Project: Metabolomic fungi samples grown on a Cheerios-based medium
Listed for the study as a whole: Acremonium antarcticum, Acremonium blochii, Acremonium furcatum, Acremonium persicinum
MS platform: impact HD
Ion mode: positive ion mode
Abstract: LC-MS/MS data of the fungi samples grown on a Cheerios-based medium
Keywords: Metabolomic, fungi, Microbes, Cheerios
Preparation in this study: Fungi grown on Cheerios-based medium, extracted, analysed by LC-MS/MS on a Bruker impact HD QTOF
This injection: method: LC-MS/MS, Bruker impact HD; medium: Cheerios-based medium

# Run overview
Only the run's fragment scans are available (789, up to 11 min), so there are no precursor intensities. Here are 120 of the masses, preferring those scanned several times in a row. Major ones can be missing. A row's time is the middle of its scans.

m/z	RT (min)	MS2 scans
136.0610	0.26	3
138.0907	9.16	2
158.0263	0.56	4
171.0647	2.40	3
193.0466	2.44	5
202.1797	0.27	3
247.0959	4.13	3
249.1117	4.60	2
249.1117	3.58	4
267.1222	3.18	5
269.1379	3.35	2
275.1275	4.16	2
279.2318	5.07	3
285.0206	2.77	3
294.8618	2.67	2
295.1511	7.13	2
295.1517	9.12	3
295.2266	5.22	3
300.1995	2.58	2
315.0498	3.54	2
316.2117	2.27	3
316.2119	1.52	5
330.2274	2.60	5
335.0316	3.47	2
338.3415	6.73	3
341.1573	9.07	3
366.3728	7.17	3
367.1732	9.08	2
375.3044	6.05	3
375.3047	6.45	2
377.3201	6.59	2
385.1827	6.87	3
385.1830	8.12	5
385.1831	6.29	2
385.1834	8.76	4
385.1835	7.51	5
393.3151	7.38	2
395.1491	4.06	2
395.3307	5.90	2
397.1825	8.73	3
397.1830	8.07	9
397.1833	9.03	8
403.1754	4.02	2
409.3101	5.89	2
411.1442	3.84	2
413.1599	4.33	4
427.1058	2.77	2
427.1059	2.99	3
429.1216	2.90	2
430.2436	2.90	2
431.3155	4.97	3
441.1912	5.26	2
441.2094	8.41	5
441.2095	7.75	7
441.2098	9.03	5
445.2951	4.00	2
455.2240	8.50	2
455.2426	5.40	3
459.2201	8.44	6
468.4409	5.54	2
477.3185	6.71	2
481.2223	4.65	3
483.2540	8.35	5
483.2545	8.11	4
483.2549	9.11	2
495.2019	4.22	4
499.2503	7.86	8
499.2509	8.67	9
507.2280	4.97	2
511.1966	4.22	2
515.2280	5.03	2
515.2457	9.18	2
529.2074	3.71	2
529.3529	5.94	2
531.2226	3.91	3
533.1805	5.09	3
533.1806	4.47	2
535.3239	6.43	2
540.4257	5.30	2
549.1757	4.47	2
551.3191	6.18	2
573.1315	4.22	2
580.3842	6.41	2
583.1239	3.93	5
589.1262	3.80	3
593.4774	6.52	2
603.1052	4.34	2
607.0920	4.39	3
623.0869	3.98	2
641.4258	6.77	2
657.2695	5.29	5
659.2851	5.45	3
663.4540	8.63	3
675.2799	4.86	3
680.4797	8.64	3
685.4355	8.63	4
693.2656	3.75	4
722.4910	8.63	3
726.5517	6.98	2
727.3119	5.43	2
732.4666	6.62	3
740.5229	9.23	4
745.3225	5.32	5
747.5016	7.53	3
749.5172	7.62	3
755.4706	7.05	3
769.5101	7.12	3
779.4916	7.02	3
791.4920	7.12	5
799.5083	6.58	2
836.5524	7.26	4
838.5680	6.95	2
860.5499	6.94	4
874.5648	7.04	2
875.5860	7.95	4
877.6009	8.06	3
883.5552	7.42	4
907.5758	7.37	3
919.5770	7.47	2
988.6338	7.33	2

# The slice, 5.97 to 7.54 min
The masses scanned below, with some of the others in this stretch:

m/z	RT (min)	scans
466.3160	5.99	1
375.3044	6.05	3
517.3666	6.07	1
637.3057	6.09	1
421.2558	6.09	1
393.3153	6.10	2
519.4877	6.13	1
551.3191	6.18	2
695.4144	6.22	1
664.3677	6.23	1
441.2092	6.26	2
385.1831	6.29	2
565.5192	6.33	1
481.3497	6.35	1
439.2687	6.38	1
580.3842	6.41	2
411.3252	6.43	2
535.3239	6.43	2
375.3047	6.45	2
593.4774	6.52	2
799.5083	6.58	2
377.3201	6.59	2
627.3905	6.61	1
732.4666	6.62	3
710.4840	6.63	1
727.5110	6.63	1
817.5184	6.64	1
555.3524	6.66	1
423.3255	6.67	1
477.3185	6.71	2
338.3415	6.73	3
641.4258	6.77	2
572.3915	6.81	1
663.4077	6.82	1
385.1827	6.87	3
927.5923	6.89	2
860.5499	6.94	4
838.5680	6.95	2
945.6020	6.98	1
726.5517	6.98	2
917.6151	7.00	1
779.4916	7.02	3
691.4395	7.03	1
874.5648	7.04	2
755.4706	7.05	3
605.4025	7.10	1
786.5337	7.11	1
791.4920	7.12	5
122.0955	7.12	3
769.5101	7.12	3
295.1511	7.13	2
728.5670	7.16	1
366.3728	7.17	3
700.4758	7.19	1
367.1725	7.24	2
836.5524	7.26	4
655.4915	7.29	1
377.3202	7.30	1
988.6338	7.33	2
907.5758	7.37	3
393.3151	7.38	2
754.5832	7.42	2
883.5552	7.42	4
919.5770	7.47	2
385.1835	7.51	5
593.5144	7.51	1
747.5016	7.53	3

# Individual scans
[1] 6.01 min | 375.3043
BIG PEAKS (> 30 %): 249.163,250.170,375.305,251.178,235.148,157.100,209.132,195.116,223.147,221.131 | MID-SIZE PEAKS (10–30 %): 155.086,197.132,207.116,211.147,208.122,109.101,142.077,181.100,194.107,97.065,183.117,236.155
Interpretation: Best ion formula, uncertain: C28H39+. (p = 0.78).
Assigned peaks: 109.101: C8H13+ | 142.077: C11H10+• | 155.086: C12H11+ | 157.100: C12H13+ | 181.100: C14H13+ loss of C14H26 | 183.117: C14H15+ loss of C14H24 | 194.107: C15H14+• | 195.116: C15H15+ loss of C13H24 | 197.132: C15H17+ loss of C13H22 | 207.116: C16H15+ loss of C12H24 | 209.132: C16H17+ loss of C12H22 | 211.147: C16H19+ loss of C12H20 | 221.131: C17H17+ loss of C11H22 | 223.147: C17H19+ loss of C11H20 | 235.148: C18H19+ loss of C10H20 | 236.155: C18H20+• | 249.163: C19H21+ loss of C9H18 | 250.170: C19H22+• | 251.178: C19H23+ loss of C9H16 | 375.305: C28H39+ precursor

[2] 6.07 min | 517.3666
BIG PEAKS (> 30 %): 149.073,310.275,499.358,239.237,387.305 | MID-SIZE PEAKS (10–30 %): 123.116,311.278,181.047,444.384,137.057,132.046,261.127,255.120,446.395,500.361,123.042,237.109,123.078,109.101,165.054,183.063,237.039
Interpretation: Best ion formula, uncertain: C27H53N2O5S+.

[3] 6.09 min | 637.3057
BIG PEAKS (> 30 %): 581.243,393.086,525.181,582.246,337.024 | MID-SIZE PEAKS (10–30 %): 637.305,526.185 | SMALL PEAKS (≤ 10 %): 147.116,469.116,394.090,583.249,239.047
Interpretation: Best ion formula, uncertain: C33H51O8P2+. (p = 0.58).
Assigned peaks: 147.116: C11H15+ | 393.086: C15H23O8P2+ | 469.116: C21H27O8P2+ loss of C12H24 | 581.243: C29H43O8P2+ loss of C4H8 | 637.305: C33H51O8P2+ precursor
Ranked candidates for C33H50O8P2 [M+H]+: CC(C)(C)c1ccc(OP2(=O)OCC3(CO2)COP(=O)(Oc2ccc(C(C)(C)C)cc2C(C)(C)C)OC3)c(C(C)(C)C)c1 (0.47) | something else (0.53)

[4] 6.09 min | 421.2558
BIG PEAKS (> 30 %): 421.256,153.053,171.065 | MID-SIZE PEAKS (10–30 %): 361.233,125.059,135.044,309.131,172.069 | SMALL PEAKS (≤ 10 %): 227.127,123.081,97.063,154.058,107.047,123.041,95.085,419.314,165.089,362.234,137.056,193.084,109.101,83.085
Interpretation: Best ion formula, uncertain: C22H38NaO6+. (p = 0.66).
Assigned peaks: 83.085: C6H11+ | 95.085: C7H11+ | 107.047: C5H8NaO+ | 109.101: C8H13+ | 125.059: C7H9O2+ | 135.044: C8H7O2+ | 153.053: C8H9O3+ | 165.089: C10H13O2+ | 171.065: C8H11O4+ | 193.084: C9H14NaO3+ | 227.127: C12H19O4+ loss of C10H19NaO2 | 361.233: C20H34NaO4+ loss of C2H4O2 | 421.256: C22H38NaO6+ precursor

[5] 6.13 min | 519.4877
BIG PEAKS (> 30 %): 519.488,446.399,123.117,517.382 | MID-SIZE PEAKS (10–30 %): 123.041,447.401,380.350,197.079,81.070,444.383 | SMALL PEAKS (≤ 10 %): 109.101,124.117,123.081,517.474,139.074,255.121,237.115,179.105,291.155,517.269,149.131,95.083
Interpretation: Ion C33H63N2O2+, likely [M+H]+ of C33H62N2O2; structure open. A better scan would help confirm this. (p = 0.74).
Assigned peaks: 81.070: C6H9+ | 109.101: C8H13+ | 123.117: C9H15+ | 149.131: C11H17+ | 179.105: C11H15O2+ | 380.350: C24H46NO2+ loss of C9H17N | 446.399: C29H52NO2+ loss of C4H11N | 519.488: C33H63N2O2+ precursor
Ranked candidates for C33H62N2O2 [M+H]+: CCCCCCCCCCCCCCCCCCCCC1CC(=O)N(C2CC(C)(C)NC(C)(C)C2)C1=O (in silico) (0.13) | something else (0.87)

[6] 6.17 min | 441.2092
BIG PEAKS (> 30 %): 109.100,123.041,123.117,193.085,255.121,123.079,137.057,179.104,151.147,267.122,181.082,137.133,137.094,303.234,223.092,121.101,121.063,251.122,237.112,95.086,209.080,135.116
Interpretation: Ion C20H34NaO9+, likely [M+Na]+ of C20H34O9; structure open. A better scan would help confirm this. (p = 0.80).
Assigned peaks: 95.086: C7H11+ | 109.100: C8H13+ | 121.101: C9H13+ | 123.117: C9H15+ | 135.116: C10H15+ | 137.133: C10H17+ | 151.147: C11H19+ | 179.104: C9H16NaO2+ | 181.082: C8H14NaO3+ | 193.085: C11H13O3+ | 209.080: C11H13O4+ | 237.112: C13H17O4+ | 255.121: C13H19O5+ loss of C7H15NaO4 | 267.122: C14H19O5+

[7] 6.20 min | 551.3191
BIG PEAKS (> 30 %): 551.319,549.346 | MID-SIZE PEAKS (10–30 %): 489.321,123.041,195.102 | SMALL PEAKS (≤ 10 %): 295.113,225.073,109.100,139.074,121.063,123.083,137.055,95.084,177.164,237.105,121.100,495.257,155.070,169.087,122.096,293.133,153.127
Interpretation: Neutral losses: C4H8 to 495.257. By mass alone: 155.070 C8H11O3+, 153.127 C10H17O+, 122.096 C8H12N+, 109.100 C8H13+.

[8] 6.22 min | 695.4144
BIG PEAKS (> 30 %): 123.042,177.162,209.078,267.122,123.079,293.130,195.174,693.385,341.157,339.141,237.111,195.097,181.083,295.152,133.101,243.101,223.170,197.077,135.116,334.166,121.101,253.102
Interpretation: Composition C41H59O9+; not identified further. A better scan would help confirm this. (p = 0.90).
Assigned peaks: 121.101: C9H13+ | 133.101: C10H13+ | 135.116: C10H15+ | 177.162: C13H21+ | 195.174: C13H23O+ | 237.111: C13H17O4+ | 243.101: C15H15O3+ | 267.122: C14H19O5+ | 293.130: C23H17+ | 295.152: C16H23O5+ | 339.141: C17H23O7+ | 341.157: C17H25O7+

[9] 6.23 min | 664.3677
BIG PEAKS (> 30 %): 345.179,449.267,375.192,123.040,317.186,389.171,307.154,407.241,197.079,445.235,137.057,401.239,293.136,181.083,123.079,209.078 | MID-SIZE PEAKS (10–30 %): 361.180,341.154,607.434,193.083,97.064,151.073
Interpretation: By mass alone: 97.064 C6H9O+.

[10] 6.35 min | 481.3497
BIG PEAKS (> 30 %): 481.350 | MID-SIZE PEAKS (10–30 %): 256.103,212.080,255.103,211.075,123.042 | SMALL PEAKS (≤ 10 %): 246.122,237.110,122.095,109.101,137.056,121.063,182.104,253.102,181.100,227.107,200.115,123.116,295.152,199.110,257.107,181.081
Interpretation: By mass alone: 123.116 C9H15+, 122.095 C8H12N+, 109.101 C8H13+.

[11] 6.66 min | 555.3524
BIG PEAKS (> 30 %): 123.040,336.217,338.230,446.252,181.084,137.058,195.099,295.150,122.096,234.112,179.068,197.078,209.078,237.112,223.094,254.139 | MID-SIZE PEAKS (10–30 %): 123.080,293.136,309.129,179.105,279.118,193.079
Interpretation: By mass alone: 122.096 C8H12N+.

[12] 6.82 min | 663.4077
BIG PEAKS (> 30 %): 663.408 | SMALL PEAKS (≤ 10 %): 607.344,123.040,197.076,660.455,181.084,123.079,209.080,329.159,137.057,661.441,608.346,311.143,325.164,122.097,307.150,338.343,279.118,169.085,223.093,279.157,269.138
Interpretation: Ion C35H60NaO10+, likely [M+Na]+ of C35H60O10; structure open. A better scan would help confirm this. (p = 0.72).
Assigned peaks: 169.085: C9H13O3+ | 181.084: C8H14NaO3+ | 209.080: C11H13O4+ | 223.093: C10H16NaO4+ | 269.138: C14H21O5+ | 279.118: C13H20NaO5+ | 307.150: C15H24NaO5+ | 311.143: C23H19O+ | 325.164: C17H25O6+ | 329.159: C16H25O7+ | 607.344: C31H52NaO10+ loss of C4H8 | 663.408: C35H60NaO10+ precursor

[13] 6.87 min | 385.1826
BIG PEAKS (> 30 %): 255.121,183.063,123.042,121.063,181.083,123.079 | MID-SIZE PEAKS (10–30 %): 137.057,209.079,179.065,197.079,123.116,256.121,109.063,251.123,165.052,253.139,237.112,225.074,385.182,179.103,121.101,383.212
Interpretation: Neutral losses: C5H8O4 to 253.139. By mass alone: 123.116 C9H15+, 121.101 C9H13+.

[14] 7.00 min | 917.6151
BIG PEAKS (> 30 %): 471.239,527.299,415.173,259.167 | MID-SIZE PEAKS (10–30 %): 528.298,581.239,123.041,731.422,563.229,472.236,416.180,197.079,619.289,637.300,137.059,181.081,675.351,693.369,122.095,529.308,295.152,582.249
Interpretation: Best ion formula, uncertain: C56H85O10+. A better scan would help confirm this. (p = 0.81).
Assigned peaks: 197.079: C10H13O4+ | 259.167: C17H23O2+ | 295.152: C16H23O5+ | 415.173: C23H27O7+ | 416.180: C23H28O7+• | 472.236: C34H32O2+• | 527.299: C31H43O7+ | 581.239: C32H37O10+ | 619.289: C36H43O9+ | 637.300: C36H45O10+ | 675.351: C40H51O9+

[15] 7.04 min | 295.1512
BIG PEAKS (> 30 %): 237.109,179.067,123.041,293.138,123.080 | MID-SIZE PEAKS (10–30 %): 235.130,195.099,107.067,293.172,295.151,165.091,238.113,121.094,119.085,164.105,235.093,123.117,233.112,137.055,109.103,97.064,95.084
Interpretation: Best ion formula, uncertain: C14H24NaO5+. A better scan would help confirm this. (p = 0.73).
Assigned peaks: 97.064: C6H9O+ loss of C8H15NaO4 | 119.085: C9H11+ | 123.117: C9H15+ loss of C5H9NaO5 | 165.091: C10H13O2+ | 179.067: C8H12NaO3+ loss of C6H12O2 | 195.099: C9H16NaO3+ loss of C5H8O2 | 235.093: C11H16NaO4+ loss of C3H8O | 235.130: C12H20NaO3+ loss of C2H4O2 | 237.109: C11H18NaO4+ loss of C3H6O | 295.151: C14H24NaO5+ precursor

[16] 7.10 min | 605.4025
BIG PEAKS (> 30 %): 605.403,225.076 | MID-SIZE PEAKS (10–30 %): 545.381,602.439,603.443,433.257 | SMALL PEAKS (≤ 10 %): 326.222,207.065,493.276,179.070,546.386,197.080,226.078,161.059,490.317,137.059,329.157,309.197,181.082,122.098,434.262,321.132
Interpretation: Best ion formula, uncertain: C33H58NaO8+. (p = 0.58).
Assigned peaks: 161.059: C10H9O2+ | 179.070: C10H11O3+ | 181.082: C8H14NaO3+ | 197.080: C10H13O4+ | 207.065: C11H11O4+ | 225.076: C11H13O5+ | 321.132: C17H21O6+ | 493.276: C25H42NaO8+ loss of C8H16 | 605.403: C33H58NaO8+ precursor

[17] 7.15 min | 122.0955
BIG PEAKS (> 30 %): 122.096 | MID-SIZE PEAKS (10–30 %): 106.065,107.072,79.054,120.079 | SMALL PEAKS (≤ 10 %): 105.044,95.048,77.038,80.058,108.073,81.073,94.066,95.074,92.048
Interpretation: Ion C8H12N+, likely [M+H]+ of C8H11N; structure open. (p = 0.89).
Assigned peaks: 77.038: C6H5+ loss of C2H7N | 79.054: C6H7+ loss of C2H5N | 92.048: C6H6N+ loss of C2H6 | 106.065: C7H8N+ loss of CH4 | 107.072: C7H9N+• | 122.096: C8H12N+ precursor
Ranked candidates for C8H11N [M+H]+: 2,4,6-Trimethylpyridine, Cc1cc(C)nc(C)c1 (0.21) | 3,5-Xylidine, Cc1cc(C)cc(N)c1 (0.04) | 2,3-Xylidine, Cc1cccc(N)c1C (0.03) | 2,4-Dimethylaniline, Cc1ccc(N)c(C)c1 (0.03) | something else (0.69)

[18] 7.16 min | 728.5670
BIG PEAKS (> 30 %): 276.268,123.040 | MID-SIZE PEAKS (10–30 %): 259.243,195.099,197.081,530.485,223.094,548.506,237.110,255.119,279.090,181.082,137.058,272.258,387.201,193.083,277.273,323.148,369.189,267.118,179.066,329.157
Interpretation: Ion C41H78NO9+, likely [M+H]+ of C41H77NO9; structure open.

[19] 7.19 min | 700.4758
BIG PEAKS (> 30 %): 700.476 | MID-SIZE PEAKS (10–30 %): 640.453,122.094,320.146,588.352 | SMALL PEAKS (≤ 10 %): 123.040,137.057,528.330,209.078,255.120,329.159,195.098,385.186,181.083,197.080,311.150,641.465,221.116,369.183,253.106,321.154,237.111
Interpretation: Neutral losses: C2H4O2 to 640.453.

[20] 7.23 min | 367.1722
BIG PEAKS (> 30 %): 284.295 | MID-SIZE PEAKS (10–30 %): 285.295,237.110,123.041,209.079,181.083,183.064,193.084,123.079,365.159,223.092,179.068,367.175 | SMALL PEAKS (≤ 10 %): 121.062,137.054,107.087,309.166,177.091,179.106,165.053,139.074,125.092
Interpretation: Best ion formula, uncertain: C17H28NaO7+. This spectrum alone may not be enough to confirm it.

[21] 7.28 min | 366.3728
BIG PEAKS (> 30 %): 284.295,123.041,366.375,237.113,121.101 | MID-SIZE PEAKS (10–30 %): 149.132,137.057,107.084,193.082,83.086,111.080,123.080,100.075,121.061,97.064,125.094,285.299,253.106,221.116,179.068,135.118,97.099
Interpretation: Composition C24H48NO+; not identified further. A better scan would help confirm this.

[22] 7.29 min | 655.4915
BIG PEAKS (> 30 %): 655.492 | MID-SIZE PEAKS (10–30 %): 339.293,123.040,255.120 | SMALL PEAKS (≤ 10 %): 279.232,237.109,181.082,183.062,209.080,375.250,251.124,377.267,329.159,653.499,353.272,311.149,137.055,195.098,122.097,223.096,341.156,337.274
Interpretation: Unknown.

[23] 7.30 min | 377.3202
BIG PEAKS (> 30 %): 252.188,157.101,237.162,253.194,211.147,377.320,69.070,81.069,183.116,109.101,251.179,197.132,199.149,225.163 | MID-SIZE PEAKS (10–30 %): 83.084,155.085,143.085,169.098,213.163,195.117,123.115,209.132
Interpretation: Best ion formula, uncertain: C28H41+. (p = 0.73).
Assigned peaks: 69.070: C5H9+ | 81.069: C6H9+ | 109.101: C8H13+ | 123.115: C9H15+ | 143.085: C11H11+ | 155.085: C12H11+ | 157.101: C12H13+ | 183.116: C14H15+ loss of C14H26 | 197.132: C15H17+ loss of C13H24 | 209.132: C16H17+ loss of C12H24 | 211.147: C16H19+ loss of C12H22 | 213.163: C16H21+ loss of C12H20 | 225.163: C17H21+ loss of C11H20 | 237.162: C18H21+ loss of C10H20 | 251.179: C19H23+ loss of C9H18 | 377.320: C28H41+ precursor
Ranked candidates: CC(C)C(C)C=CC(C)C1CC=C2C3=C(CCC21C)C1(C)CCC(O)CC1=CC3 as [M+H-H2O]+ (0.08) | CC(C)C(C)C=CC(C)C1CCC2C3=CC=C4C=CCCC4(C)C3=CCC21C as [M+H]+ (0.07) | something else (0.85)

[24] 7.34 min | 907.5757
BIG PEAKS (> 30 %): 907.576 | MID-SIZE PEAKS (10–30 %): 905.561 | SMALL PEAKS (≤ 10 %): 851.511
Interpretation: Best ion formula, uncertain: C48H84NaO14+. A better scan would help confirm this.

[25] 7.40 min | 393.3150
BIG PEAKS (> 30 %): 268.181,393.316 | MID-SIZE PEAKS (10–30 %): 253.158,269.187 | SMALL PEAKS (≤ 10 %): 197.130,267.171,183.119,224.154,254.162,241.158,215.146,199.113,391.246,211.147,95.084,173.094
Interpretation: Ion C28H41O+, likely [M+H]+ of C28H40O; structure open. A better scan would help confirm this. (p = 0.80).
Assigned peaks: 95.084: C7H11+ | 211.147: C16H19+ loss of C12H22O | 241.158: C17H21O+ loss of C11H20 | 253.158: C18H21O+ loss of C10H20 | 268.181: C19H24O+• | 393.316: C28H41O+ precursor

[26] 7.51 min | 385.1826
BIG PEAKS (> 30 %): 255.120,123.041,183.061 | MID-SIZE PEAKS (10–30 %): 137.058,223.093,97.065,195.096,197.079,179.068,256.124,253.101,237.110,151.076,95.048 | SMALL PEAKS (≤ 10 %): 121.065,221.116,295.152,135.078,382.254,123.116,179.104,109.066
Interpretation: Best ion formula, uncertain: C17H30NaO8+. (p = 0.60).
Assigned peaks: 95.048: C6H7O+ | 97.065: C6H9O+ | 121.065: C8H9O+ | 123.116: C9H15+ | 179.104: C9H16NaO2+ | 183.061: C7H12NaO4+ | 197.079: C10H13O4+ | 223.093: C10H16NaO4+ loss of C7H14O4 | 295.152: C16H23O5+

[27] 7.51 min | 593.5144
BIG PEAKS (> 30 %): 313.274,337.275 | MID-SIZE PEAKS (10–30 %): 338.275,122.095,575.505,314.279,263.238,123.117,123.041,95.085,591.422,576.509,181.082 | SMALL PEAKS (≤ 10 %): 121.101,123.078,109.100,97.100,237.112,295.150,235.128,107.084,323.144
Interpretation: By mass alone: 123.117 C9H15+, 122.095 C8H12N+, 121.101 C9H13+, 97.100 C7H13+, 95.085 C7H11+.

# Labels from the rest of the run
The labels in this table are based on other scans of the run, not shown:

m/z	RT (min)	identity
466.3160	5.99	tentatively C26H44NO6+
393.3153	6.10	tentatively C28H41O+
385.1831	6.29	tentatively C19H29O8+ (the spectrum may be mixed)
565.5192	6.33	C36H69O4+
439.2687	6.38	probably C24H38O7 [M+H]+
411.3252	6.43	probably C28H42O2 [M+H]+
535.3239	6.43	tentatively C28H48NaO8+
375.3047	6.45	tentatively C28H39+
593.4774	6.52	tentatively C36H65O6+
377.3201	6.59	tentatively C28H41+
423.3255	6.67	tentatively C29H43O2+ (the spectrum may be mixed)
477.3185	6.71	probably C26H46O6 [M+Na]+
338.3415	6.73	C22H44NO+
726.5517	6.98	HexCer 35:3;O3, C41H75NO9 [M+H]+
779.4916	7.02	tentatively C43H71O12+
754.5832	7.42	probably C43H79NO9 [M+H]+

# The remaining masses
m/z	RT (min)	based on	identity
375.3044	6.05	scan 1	tentatively C28H39+
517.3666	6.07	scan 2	tentatively C27H53N2O5S+
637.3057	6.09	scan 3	tentatively C33H51O8P2+
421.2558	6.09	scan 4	tentatively C22H38NaO6+
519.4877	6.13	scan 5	probably C33H62N2O2 [M+H]+
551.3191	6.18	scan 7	unknown
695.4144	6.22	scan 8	probably C41H59O9+
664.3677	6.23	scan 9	unknown
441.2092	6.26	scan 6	probably C20H34O9 [M+Na]+
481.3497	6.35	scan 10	unknown
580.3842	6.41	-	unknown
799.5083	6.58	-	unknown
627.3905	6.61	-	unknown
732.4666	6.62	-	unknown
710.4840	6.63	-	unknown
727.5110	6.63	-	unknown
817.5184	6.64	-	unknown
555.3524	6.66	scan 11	unknown
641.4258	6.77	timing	probably [M+H]+ of the molecule that gives 663.4077 (C35H60O10)
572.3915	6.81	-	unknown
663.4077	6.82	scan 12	probably C35H60O10 [M+Na]+
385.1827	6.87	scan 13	unknown
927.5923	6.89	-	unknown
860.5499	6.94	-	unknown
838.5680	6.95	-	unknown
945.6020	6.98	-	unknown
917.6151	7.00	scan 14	tentatively C56H85O10+
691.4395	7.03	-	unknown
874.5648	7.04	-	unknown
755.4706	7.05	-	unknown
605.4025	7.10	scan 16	tentatively C33H58NaO8+
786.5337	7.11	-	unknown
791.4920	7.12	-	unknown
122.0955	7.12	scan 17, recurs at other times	probably C8H11N [M+H]+ (perhaps background, or a peak's tail)
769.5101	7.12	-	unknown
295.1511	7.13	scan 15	tentatively C14H24NaO5+
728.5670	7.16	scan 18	probably C41H77NO9 [M+H]+
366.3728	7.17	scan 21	probably C24H48NO+
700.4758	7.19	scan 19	unknown
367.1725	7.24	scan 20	tentatively C17H28NaO7+
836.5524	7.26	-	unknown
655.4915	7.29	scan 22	unknown
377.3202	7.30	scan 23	tentatively C28H41+
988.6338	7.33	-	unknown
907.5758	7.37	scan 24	tentatively C48H84NaO14+
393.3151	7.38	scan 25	probably C28H40O [M+H]+
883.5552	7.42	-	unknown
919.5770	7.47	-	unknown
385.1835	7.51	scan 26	tentatively C17H30NaO8+
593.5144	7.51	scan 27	unknown
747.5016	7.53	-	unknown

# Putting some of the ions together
- At 6.82 min, 2 masses probably come from one molecule, C35H60O10: 663.4077 [M+Na]+ and 641.4258 [M+H]+.